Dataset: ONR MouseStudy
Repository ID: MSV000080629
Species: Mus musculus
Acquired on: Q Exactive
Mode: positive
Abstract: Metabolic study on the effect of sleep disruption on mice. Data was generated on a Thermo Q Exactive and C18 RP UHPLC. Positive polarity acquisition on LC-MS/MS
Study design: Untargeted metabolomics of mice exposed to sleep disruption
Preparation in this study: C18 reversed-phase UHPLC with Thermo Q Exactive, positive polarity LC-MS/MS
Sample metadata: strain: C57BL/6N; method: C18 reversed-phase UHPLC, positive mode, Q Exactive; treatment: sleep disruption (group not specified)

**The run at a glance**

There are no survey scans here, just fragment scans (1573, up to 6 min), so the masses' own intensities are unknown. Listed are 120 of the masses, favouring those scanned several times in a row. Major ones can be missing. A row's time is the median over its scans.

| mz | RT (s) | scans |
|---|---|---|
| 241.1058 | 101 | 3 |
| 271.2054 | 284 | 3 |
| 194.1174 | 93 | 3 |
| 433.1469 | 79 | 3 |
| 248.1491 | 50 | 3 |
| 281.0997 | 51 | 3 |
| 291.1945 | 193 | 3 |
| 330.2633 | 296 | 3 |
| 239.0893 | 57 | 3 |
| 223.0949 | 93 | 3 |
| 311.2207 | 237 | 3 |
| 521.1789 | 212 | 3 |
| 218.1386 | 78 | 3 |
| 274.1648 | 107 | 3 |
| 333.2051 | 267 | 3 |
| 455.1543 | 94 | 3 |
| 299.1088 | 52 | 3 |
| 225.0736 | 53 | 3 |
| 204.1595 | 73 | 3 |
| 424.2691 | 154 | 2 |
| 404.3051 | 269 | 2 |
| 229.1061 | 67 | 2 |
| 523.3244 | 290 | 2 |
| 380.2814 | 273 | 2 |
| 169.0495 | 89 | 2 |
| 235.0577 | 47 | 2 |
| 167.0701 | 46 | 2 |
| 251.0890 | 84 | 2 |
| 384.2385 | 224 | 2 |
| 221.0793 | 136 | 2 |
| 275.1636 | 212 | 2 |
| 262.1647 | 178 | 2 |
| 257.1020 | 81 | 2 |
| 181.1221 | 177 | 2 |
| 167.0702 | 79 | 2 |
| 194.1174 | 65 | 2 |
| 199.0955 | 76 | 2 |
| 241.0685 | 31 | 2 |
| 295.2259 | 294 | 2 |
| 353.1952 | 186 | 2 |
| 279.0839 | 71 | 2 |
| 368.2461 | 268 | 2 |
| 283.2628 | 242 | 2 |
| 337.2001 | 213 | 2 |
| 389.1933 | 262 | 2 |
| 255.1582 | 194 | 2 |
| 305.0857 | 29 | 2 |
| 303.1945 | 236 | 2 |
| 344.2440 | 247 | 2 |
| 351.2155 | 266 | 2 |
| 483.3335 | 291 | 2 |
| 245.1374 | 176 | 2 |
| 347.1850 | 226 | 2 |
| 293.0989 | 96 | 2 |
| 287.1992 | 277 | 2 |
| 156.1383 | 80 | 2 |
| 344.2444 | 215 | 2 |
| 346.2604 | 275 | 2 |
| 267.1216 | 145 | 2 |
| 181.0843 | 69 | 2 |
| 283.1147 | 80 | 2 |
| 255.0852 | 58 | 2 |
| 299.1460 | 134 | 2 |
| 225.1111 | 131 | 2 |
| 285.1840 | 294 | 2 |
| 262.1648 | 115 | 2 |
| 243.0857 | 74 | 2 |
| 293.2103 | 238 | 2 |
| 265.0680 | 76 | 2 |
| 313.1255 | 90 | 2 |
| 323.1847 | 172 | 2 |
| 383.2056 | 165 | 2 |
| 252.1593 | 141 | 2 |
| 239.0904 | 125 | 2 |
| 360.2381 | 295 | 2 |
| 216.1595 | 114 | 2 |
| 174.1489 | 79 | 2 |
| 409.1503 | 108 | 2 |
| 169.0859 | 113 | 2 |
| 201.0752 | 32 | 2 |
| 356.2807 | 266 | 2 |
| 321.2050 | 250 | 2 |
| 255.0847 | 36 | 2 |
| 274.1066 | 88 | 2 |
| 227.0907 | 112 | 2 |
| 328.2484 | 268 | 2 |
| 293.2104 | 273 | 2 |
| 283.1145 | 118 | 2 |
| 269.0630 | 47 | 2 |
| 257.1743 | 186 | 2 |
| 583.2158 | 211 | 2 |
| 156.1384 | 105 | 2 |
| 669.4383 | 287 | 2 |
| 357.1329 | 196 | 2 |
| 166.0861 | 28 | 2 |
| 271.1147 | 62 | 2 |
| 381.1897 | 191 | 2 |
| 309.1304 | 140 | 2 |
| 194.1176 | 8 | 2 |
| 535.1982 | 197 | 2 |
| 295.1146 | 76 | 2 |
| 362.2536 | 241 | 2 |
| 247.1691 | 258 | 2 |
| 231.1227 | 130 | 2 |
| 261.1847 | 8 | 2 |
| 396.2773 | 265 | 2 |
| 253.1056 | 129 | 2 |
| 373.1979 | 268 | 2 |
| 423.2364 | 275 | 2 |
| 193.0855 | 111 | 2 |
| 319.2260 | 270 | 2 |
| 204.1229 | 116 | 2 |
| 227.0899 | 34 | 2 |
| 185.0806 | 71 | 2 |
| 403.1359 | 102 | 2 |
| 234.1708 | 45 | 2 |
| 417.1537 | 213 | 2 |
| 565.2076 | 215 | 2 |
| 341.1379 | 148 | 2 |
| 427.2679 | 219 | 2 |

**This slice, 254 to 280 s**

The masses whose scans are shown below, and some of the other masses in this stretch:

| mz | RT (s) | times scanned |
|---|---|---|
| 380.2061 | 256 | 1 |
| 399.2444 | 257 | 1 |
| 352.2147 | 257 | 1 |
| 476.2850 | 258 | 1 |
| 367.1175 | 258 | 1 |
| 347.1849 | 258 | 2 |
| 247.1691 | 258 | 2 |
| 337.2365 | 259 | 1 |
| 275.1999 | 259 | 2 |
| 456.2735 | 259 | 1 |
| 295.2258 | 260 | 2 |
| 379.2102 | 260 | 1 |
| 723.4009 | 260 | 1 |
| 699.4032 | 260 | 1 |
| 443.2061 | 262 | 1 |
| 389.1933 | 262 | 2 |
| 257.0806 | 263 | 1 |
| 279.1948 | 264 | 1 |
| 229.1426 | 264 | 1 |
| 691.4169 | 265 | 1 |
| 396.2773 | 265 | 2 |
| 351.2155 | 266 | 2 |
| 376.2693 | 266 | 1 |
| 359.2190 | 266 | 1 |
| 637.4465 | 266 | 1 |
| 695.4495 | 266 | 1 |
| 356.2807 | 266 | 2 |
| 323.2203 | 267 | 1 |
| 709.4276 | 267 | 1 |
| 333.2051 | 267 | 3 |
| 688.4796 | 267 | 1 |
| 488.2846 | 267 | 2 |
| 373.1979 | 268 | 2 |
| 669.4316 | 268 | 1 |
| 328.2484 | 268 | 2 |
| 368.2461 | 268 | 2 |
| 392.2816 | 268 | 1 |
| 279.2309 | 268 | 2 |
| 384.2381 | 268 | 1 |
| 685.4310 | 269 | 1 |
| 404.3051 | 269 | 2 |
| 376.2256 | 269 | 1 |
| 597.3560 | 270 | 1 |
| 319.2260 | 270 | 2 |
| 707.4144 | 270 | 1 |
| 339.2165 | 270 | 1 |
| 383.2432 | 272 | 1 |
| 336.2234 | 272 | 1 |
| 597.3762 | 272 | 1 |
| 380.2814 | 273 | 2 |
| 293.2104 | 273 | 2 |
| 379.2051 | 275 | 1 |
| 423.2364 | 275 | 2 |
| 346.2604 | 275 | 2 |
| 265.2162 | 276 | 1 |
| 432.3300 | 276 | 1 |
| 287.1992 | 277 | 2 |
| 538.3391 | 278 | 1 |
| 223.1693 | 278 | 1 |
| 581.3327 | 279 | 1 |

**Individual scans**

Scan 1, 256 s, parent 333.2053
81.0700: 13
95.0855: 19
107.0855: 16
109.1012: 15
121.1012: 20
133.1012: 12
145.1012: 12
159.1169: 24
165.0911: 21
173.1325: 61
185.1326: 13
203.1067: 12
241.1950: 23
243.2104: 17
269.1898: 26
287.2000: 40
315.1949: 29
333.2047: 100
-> Ion formula C20H29O4+; adduct and structure open.
Peak formulas, by exact mass: 81.0700 C6H9+; 95.0855 C7H11+; 107.0855 C8H11+; 109.1012 C8H13+; 145.1012 C11H13+; 159.1169 C12H15+; 165.0911 C10H13O2+; 173.1325 C13H17+; 185.1326 C14H17+; 203.1067 C13H15O2+; 241.1950 C18H25+ (C2H4O4 lost); 243.2104 C18H27+ (C2H2O4 lost); 269.1898 C19H25O+ (CH2O2 + H2O lost); 287.2000 C19H27O2+ (CH2O2 lost); 315.1949 C20H27O3+ (H2O lost); 333.2047 C20H29O4+ precursor

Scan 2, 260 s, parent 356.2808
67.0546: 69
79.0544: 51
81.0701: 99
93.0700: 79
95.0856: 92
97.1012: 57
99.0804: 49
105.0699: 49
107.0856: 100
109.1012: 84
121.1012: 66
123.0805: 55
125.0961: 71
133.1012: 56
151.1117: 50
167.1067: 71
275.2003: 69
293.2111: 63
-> Likely formula C20H34O4 ([M+NH4]+, ion C20H38NO4+).
Peak formulas, by exact mass: 67.0546 C5H7+; 79.0544 C6H7+; 81.0701 C6H9+; 93.0700 C7H9+; 95.0856 C7H11+; 97.1012 C7H13+; 99.0804 C6H11O+; 105.0699 C8H9+; 107.0856 C8H11+; 109.1012 C8H13+; 123.0805 C8H11O+; 125.0961 C8H13O+; 151.1117 C10H15O+; 167.1067 C10H15O2+; 275.2003 C18H27O2+; 293.2111 C18H29O3+

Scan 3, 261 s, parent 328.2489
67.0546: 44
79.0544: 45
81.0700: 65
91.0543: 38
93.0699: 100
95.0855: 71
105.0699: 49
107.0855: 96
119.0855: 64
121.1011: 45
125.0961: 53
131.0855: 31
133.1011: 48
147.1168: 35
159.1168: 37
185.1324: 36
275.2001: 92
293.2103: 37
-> Likely formula C18H30O4 ([M+NH4]+, ion C18H34NO4+).
Peak formulas, by exact mass: 67.0546 C5H7+; 79.0544 C6H7+; 81.0700 C6H9+; 91.0543 C7H7+; 93.0699 C7H9+; 95.0855 C7H11+; 105.0699 C8H9+; 107.0855 C8H11+; 119.0855 C9H11+; 125.0961 C8H13O+; 131.0855 C10H11+; 147.1168 C11H15+; 159.1168 C12H15+; 275.2001 C18H27O2+ (2 H2O + NH3 lost); 293.2103 C18H29O3+ (H2O + NH3 lost)

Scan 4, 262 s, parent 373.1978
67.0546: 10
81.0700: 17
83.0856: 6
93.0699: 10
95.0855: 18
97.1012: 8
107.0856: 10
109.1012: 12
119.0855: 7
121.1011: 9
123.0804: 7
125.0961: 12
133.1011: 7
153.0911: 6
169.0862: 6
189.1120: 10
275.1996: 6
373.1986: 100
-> Likely formula C20H30O5 ([M+Na]+, ion C20H30NaO5+). This scan alone may not settle the call.
Peak formulas, by exact mass: 67.0546 C5H7+; 81.0700 C6H9+; 83.0856 C6H11+; 93.0699 C7H9+; 95.0855 C7H11+; 97.1012 C7H13+; 107.0856 C8H11+; 109.1012 C8H13+; 119.0855 C9H11+; 123.0804 C8H11O+; 125.0961 C8H13O+; 153.0911 C9H13O2+; 169.0862 C9H13O3+; 189.1120 C9H17O4+; 373.1986 C20H30NaO5+ precursor

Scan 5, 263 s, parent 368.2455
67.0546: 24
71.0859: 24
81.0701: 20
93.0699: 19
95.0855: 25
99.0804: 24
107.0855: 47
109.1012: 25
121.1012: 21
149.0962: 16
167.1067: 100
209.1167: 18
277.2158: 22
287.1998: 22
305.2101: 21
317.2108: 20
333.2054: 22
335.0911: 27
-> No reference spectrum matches. Formula candidates: C20H34NO5+, score 0.21. Small ions: 109.1012 C8H13+, 107.0855 C8H11+, 95.0855 C7H11+, 93.0699 C7H9+, 81.0701 C6H9+, 71.0859 C5H11+, 67.0546 C5H7+.

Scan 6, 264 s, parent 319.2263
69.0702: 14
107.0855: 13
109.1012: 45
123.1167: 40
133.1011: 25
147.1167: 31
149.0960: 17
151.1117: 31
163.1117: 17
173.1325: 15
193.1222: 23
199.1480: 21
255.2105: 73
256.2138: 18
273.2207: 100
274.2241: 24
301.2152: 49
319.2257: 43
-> Ion formula C20H31O3+; adduct and structure open.
Peak formulas, by exact mass: 69.0702 C5H9+; 107.0855 C8H11+; 109.1012 C8H13+; 123.1167 C9H15+; 147.1167 C11H15+; 149.0960 C10H13O+; 151.1117 C10H15O+; 163.1117 C11H15O+; 173.1325 C13H17+; 193.1222 C12H17O2+; 199.1480 C15H19+; 255.2105 C19H27+ (CH2O2 + H2O lost); 273.2207 C19H29O+ (CH2O2 lost); 301.2152 C20H29O2+ (H2O lost); 319.2257 C20H31O3+ precursor

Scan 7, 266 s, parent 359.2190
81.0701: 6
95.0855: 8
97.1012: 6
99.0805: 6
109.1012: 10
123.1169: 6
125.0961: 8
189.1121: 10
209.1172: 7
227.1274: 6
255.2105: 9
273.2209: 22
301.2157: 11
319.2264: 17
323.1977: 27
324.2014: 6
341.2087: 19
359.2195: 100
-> Ion formula probably C20H32NaO4+.
Peak formulas, by exact mass: 81.0701 C6H9+; 95.0855 C7H11+; 97.1012 C7H13+; 99.0805 C6H11O+; 109.1012 C8H13+; 123.1169 C9H15+; 125.0961 C8H13O+; 189.1121 C9H17O4+; 209.1172 C12H17O3+; 227.1274 C12H19O4+; 255.2105 C19H27+; 341.2087 C20H30NaO3+ (H2O lost); 359.2195 C20H32NaO4+ precursor
Possible structures for C20H32O4 [M+Na]+ (probability): 30% Prostaglandin A1, CCCCCC(O)C=CC1C=CC(=O)C1CCCCCCC(=O)O; 70% none of these

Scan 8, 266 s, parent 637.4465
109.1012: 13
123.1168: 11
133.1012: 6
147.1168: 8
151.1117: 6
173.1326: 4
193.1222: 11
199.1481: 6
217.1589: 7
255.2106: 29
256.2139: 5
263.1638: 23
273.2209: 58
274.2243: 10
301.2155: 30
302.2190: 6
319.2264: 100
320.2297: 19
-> Ion formula C40H61O6+; adduct and structure open.
Peak formulas, by exact mass: 109.1012 C8H13+; 123.1168 C9H15+; 147.1168 C11H15+; 151.1117 C10H15O+; 173.1326 C13H17+; 193.1222 C12H17O2+; 199.1481 C15H19+; 217.1589 C15H21O+; 255.2106 C19H27+; 263.1638 C16H23O3+; 273.2209 C19H29O+; 301.2155 C20H29O2+; 319.2264 C20H31O3+

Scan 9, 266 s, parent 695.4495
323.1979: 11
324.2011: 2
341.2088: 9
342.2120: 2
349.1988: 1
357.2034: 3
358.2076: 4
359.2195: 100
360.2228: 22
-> Ion formula C40H64NaO8+; adduct and structure open.
Peak formulas, by exact mass: 323.1979 C20H28NaO2+

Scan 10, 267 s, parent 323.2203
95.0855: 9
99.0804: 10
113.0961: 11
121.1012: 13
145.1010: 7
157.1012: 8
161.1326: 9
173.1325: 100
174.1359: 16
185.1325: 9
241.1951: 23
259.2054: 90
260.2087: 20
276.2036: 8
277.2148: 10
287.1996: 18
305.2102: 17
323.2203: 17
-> Likely formula C19H30O4 ([M+H]+, ion C19H31O4+).
Peak formulas, by exact mass: 95.0855 C7H11+; 99.0804 C6H11O+; 113.0961 C7H13O+; 145.1010 C11H13+; 157.1012 C12H13+; 161.1326 C12H17+; 173.1325 C13H17+; 241.1951 C18H25+; 259.2054 C18H27O+ (CH2O2 + H2O lost); 277.2148 C18H29O2+ (CH2O2 lost); 287.1996 C19H27O2+ (2 H2O lost); 305.2102 C19H29O3+ (H2O lost); 323.2203 C19H31O4+ precursor

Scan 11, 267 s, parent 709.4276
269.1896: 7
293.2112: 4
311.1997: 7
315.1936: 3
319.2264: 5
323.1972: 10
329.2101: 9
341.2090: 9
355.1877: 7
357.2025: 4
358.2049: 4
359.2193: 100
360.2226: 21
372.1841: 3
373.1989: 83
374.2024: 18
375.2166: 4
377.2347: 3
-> Ion formula probably C40H62NaO9+.
Peak formulas, by exact mass: 293.2112 C18H29O3+; 323.1972 C20H28NaO2+

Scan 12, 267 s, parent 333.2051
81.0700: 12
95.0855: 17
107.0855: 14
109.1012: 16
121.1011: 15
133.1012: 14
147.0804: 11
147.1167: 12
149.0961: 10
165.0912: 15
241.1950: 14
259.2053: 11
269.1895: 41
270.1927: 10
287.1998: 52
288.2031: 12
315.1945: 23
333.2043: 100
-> Appears at about the same time as scan 3, and together they fit one molecule, C18H30O4, as [M+NH4]+ there and [M+Na]+ here. Without that clue: Ion formula C20H29O4+; adduct and structure open.
Peak formulas, by exact mass: 81.0700 C6H9+; 95.0855 C7H11+; 107.0855 C8H11+; 109.1012 C8H13+; 147.0804 C10H11O+; 147.1167 C11H15+; 149.0961 C10H13O+; 165.0912 C10H13O2+; 241.1950 C18H25+ (C2H4O4 lost); 259.2053 C18H27O+ (C2H2O3 lost); 269.1895 C19H25O+ (CH2O2 + H2O lost); 287.1998 C19H27O2+ (CH2O2 lost); 315.1945 C20H27O3+ (H2O lost); 333.2043 C20H29O4+ precursor

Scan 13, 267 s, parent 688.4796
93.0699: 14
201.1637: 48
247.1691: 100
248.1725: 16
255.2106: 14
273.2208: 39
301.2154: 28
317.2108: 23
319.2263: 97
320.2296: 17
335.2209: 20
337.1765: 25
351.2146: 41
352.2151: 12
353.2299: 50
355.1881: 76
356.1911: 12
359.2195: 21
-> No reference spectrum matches. No formula scored well. Small ions: 93.0699 C7H9+.

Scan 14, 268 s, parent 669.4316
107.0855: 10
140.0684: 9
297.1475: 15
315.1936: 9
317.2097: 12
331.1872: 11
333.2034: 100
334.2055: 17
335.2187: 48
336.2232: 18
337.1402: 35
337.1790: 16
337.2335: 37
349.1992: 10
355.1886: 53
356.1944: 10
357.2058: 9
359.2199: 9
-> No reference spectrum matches. No formula scored well. Small ions: 107.0855 C8H11+.

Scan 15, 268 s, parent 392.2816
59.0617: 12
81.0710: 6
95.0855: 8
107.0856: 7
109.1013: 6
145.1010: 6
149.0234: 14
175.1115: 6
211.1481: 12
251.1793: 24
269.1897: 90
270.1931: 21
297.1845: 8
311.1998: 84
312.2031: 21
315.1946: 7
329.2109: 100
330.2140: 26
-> Likely formula C23H34O4 ([M+NH4]+, ion C23H38NO4+).
Peak formulas, by exact mass: 81.0710 C6H9+; 95.0855 C7H11+; 107.0856 C8H11+; 109.1013 C8H13+; 145.1010 C11H13+; 149.0234 C8H5O3+; 175.1115 C12H15O+; 211.1481 C16H19+; 297.1845 C20H25O2+; 311.1998 C21H27O2+; 315.1946 C20H27O3+; 329.2109 C21H29O3+

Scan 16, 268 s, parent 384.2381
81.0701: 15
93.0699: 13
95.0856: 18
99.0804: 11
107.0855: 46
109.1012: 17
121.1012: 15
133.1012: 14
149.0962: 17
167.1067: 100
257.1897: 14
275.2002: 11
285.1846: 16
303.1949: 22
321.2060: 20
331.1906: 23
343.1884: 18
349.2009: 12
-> Likely formula C20H30O6 ([M+NH4]+, ion C20H34NO6+). This scan alone may not settle the call.
Peak formulas, by exact mass: 81.0701 C6H9+; 93.0699 C7H9+; 95.0856 C7H11+; 99.0804 C6H11O+; 107.0855 C8H11+; 109.1012 C8H13+; 149.0962 C10H13O+; 167.1067 C10H15O2+; 257.1897 C18H25O+; 275.2002 C18H27O2+; 285.1846 C19H25O2+; 303.1949 C19H27O3+; 321.2060 C19H29O4+ (CH5NO2 lost); 331.1906 C20H27O4+ (2 H2O + NH3 lost); 349.2009 C20H29O5+ (H2O + NH3 lost)

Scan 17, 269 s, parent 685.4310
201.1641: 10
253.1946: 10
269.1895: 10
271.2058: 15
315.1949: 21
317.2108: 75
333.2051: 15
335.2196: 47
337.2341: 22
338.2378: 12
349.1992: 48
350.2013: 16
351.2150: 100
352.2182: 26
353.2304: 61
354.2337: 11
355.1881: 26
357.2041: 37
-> Ion formula probably C40H61O9+.
Peak formulas, by exact mass: 201.1641 C15H21+; 253.1946 C19H25+; 269.1895 C19H25O+; 271.2058 C19H27O+; 315.1949 C20H27O3+; 317.2108 C20H29O3+; 333.2051 C20H29O4+; 335.2196 C20H31O4+; 349.1992 C20H29O5+; 351.2150 C20H31O5+; 353.2304 C20H33O5+; 355.1881 C22H27O4+; 357.2041 C22H29O4+

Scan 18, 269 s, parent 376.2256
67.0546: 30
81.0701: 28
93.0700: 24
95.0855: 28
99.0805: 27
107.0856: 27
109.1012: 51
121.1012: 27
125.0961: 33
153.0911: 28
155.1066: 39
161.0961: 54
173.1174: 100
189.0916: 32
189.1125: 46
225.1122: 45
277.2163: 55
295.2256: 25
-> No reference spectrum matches. Formula candidates: C18H35NO5P+, score 0.24. Small ions: 109.1012 C8H13+, 107.0856 C8H11+, 95.0855 C7H11+, 93.0700 C7H9+, 81.0701 C6H9+, 67.0546 C5H7+.

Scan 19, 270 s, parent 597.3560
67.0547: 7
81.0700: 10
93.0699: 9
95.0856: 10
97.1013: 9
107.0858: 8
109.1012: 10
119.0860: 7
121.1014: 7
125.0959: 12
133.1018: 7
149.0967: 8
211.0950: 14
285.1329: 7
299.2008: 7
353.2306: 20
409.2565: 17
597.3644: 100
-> Ion formula probably C30H54NaO10+. This scan alone may not settle the call.
Peak formulas, by exact mass: 67.0547 C5H7+; 81.0700 C6H9+; 93.0699 C7H9+; 95.0856 C7H11+; 97.1013 C7H13+; 107.0858 C8H11+; 109.1012 C8H13+; 119.0860 C9H11+; 125.0959 C8H13O+; 149.0967 C10H13O+; 299.2008 C20H27O2+; 597.3644 C30H54NaO10+ precursor

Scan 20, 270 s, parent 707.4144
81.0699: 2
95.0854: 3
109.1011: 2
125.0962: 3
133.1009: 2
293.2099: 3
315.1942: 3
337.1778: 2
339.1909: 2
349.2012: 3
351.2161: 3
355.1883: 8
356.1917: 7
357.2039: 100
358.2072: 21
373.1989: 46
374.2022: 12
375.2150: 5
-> Ion formula probably C40H60NaO9+.

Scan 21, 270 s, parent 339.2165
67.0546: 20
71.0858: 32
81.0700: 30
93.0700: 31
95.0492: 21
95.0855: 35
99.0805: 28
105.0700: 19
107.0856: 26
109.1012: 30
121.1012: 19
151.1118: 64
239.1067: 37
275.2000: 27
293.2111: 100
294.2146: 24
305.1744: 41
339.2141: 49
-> Likely formula C19H30O5 ([M+H]+, ion C19H31O5+). This scan alone may not settle the call.
Peak formulas, by exact mass: 67.0546 C5H7+; 71.0858 C5H11+; 81.0700 C6H9+; 93.0700 C7H9+; 95.0492 C6H7O+; 95.0855 C7H11+; 99.0805 C6H11O+; 105.0700 C8H9+; 107.0856 C8H11+; 109.1012 C8H13+; 151.1118 C10H15O+; 275.2000 C18H27O2+ (CH2O2 + H2O lost); 293.2111 C18H29O3+ (CH2O2 lost); 305.1744 C18H25O4+; 339.2141 C19H31O5+ precursor

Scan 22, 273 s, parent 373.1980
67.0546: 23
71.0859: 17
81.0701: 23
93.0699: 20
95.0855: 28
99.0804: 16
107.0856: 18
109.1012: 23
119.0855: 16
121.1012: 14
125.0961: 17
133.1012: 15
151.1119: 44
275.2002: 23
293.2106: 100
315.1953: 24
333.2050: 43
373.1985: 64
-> Ion formula C20H30NaO5+; adduct and structure open. This ion alone may not settle the call.
Peak formulas, by exact mass: 67.0546 C5H7+; 71.0859 C5H11+; 81.0701 C6H9+; 93.0699 C7H9+; 95.0855 C7H11+; 99.0804 C6H11O+; 107.0856 C8H11+; 109.1012 C8H13+; 119.0855 C9H11+; 125.0961 C8H13O+; 151.1119 C10H15O+; 373.1985 C20H30NaO5+ precursor

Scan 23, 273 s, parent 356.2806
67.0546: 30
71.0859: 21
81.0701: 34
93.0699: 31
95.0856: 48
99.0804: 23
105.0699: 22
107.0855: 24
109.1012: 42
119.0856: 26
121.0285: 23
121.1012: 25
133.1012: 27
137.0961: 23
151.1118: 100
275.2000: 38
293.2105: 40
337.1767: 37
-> Likely formula C20H34O4 ([M+NH4]+, ion C20H38NO4+).
Peak formulas, by exact mass: 67.0546 C5H7+; 71.0859 C5H11+; 81.0701 C6H9+; 93.0699 C7H9+; 95.0856 C7H11+; 99.0804 C6H11O+; 105.0699 C8H9+; 107.0855 C8H11+; 109.1012 C8H13+; 119.0856 C9H11+; 121.0285 C7H5O2+; 137.0961 C9H13O+; 151.1118 C10H15O+; 275.2000 C18H27O2+; 293.2105 C18H29O3+

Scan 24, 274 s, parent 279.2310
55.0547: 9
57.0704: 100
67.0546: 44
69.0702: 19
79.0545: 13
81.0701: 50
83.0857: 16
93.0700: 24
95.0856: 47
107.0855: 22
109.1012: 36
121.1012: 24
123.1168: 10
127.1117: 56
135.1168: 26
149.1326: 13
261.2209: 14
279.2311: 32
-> Ion formula C18H31O2+; adduct and structure open.
Peak formulas, by exact mass: 55.0547 C4H7+; 57.0704 C4H9+; 67.0546 C5H7+; 69.0702 C5H9+; 79.0545 C6H7+; 81.0701 C6H9+; 83.0857 C6H11+; 93.0700 C7H9+; 95.0856 C7H11+; 107.0855 C8H11+; 109.1012 C8H13+; 123.1168 C9H15+; 127.1117 C8H15O+; 135.1168 C10H15+; 149.1326 C11H17+; 261.2209 C18H29O+ (H2O lost); 279.2311 C18H31O2+ precursor

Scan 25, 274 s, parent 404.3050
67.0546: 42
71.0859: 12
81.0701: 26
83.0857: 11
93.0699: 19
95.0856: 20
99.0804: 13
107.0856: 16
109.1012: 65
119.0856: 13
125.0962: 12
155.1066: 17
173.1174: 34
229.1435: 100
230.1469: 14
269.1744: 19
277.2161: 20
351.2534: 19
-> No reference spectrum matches. No formula scored well. Small ions: 119.0856 C9H11+, 109.1012 C8H13+, 107.0856 C8H11+, 95.0856 C7H11+, 93.0699 C7H9+, 83.0857 C6H11+, 81.0701 C6H9+, 71.0859 C5H11+, 67.0546 C5H7+.

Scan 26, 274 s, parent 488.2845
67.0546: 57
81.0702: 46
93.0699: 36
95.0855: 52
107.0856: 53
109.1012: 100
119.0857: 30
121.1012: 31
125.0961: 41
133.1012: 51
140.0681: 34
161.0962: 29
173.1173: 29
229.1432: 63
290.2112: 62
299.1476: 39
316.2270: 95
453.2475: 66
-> Ion formula probably C24H42NO9+.
Peak formulas, by exact mass: 67.0546 C5H7+; 81.0702 C6H9+; 93.0699 C7H9+; 95.0855 C7H11+; 107.0856 C8H11+; 109.1012 C8H13+; 119.0857 C9H11+; 125.0961 C8H13O+; 161.0962 C11H13O+; 173.1173 C9H17O3+; 229.1432 C12H21O4+; 290.2112 C18H28NO2+; 299.1476 C15H23O6+; 453.2475 C24H37O8+ (H2O + NH3 lost)

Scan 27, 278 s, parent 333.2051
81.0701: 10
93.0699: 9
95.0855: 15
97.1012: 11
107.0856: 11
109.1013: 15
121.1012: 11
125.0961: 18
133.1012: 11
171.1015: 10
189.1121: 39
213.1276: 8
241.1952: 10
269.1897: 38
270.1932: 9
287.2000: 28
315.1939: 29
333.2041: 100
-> This mass peaks at the same time as that of scan 3, and the two masses fit one molecule, C18H30O4, as [M+NH4]+ there and [M+Na]+ here. Without that clue: Ion formula C20H29O4+; adduct and structure open.
Peak formulas, by exact mass: 81.0701 C6H9+; 93.0699 C7H9+; 95.0855 C7H11+; 97.1012 C7H13+; 107.0856 C8H11+; 109.1013 C8H13+; 125.0961 C8H13O+; 171.1015 C9H15O3+; 189.1121 C9H17O4+; 213.1276 C15H17O+; 241.1952 C18H25+ (C2H4O4 lost); 269.1897 C19H25O+ (CH2O2 + H2O lost); 287.2000 C19H27O2+ (CH2O2 lost); 315.1939 C20H27O3+ (H2O lost); 333.2041 C20H29O4+ precursor

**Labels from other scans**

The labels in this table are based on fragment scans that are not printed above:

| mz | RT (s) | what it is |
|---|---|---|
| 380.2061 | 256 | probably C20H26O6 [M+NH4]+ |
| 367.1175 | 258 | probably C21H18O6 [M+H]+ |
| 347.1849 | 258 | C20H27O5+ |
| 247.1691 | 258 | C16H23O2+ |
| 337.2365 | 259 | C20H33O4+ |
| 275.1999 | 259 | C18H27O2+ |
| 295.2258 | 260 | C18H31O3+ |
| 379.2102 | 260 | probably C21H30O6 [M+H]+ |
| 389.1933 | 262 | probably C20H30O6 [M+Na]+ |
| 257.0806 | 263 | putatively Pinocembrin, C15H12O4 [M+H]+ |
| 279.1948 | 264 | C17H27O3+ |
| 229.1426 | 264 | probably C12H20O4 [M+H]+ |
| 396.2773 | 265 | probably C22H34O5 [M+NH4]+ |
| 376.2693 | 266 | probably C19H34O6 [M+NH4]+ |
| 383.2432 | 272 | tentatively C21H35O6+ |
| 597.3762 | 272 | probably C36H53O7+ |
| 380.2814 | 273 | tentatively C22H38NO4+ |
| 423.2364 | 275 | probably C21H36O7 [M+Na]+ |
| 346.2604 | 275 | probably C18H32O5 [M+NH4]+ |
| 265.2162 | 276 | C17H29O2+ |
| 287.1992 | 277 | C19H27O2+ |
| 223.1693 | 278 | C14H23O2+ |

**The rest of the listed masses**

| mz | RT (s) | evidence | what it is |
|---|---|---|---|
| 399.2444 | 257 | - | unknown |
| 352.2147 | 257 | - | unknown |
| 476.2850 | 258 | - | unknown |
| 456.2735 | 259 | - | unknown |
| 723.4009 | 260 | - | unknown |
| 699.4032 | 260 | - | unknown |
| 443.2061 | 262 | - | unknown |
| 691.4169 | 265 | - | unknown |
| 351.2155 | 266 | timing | probably [M+H]+ of the molecule that gives 373.1979 (C20H30O5) |
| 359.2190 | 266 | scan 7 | tentatively C20H32NaO4+ |
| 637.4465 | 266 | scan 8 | C40H61O6+ |
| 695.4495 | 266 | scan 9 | C40H64NaO8+ |
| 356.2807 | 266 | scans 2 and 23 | probably C20H34O4 [M+NH4]+ |
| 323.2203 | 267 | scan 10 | probably C19H30O4 [M+H]+ |
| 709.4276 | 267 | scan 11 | tentatively C40H62NaO9+ |
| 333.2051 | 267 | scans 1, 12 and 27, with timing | C20H29O4+, though it may just be [M+Na]+ of the molecule that gives 328.2484 (C18H30O4) |
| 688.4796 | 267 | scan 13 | unknown |
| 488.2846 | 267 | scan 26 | tentatively C24H42NO9+ |
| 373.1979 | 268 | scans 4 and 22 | probably C20H30O5 [M+Na]+ |
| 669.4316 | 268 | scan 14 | unknown |
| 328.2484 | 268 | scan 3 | probably C18H30O4 [M+NH4]+ |
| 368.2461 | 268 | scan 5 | unknown |
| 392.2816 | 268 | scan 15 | probably C23H34O4 [M+NH4]+ |
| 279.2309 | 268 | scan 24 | C18H31O2+ |
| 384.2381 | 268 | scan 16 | probably C20H30O6 [M+NH4]+ |
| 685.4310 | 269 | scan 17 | tentatively C40H61O9+ |
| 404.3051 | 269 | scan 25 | unknown |
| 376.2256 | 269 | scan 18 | unknown |
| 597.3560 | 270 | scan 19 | tentatively C30H54NaO10+ |
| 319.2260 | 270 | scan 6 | C20H31O3+ |
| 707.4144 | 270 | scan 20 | tentatively C40H60NaO9+ |
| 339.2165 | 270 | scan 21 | probably C19H30O5 [M+H]+ |
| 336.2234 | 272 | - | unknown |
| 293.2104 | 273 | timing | probably [M+H-2H2O]+ of the molecule that gives 346.2604 (C18H32O5) |
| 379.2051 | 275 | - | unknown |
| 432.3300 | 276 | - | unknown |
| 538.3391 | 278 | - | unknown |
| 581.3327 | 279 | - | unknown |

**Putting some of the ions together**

- At 268 s, 2 masses probably come from one molecule, C20H30O5: 373.1979 [M+Na]+ and 351.2155 [M+H]+.
- At 275 s, 2 masses probably come from one molecule, C18H32O5: 346.2604 [M+NH4]+ and 293.2104 [M+H-2H2O]+.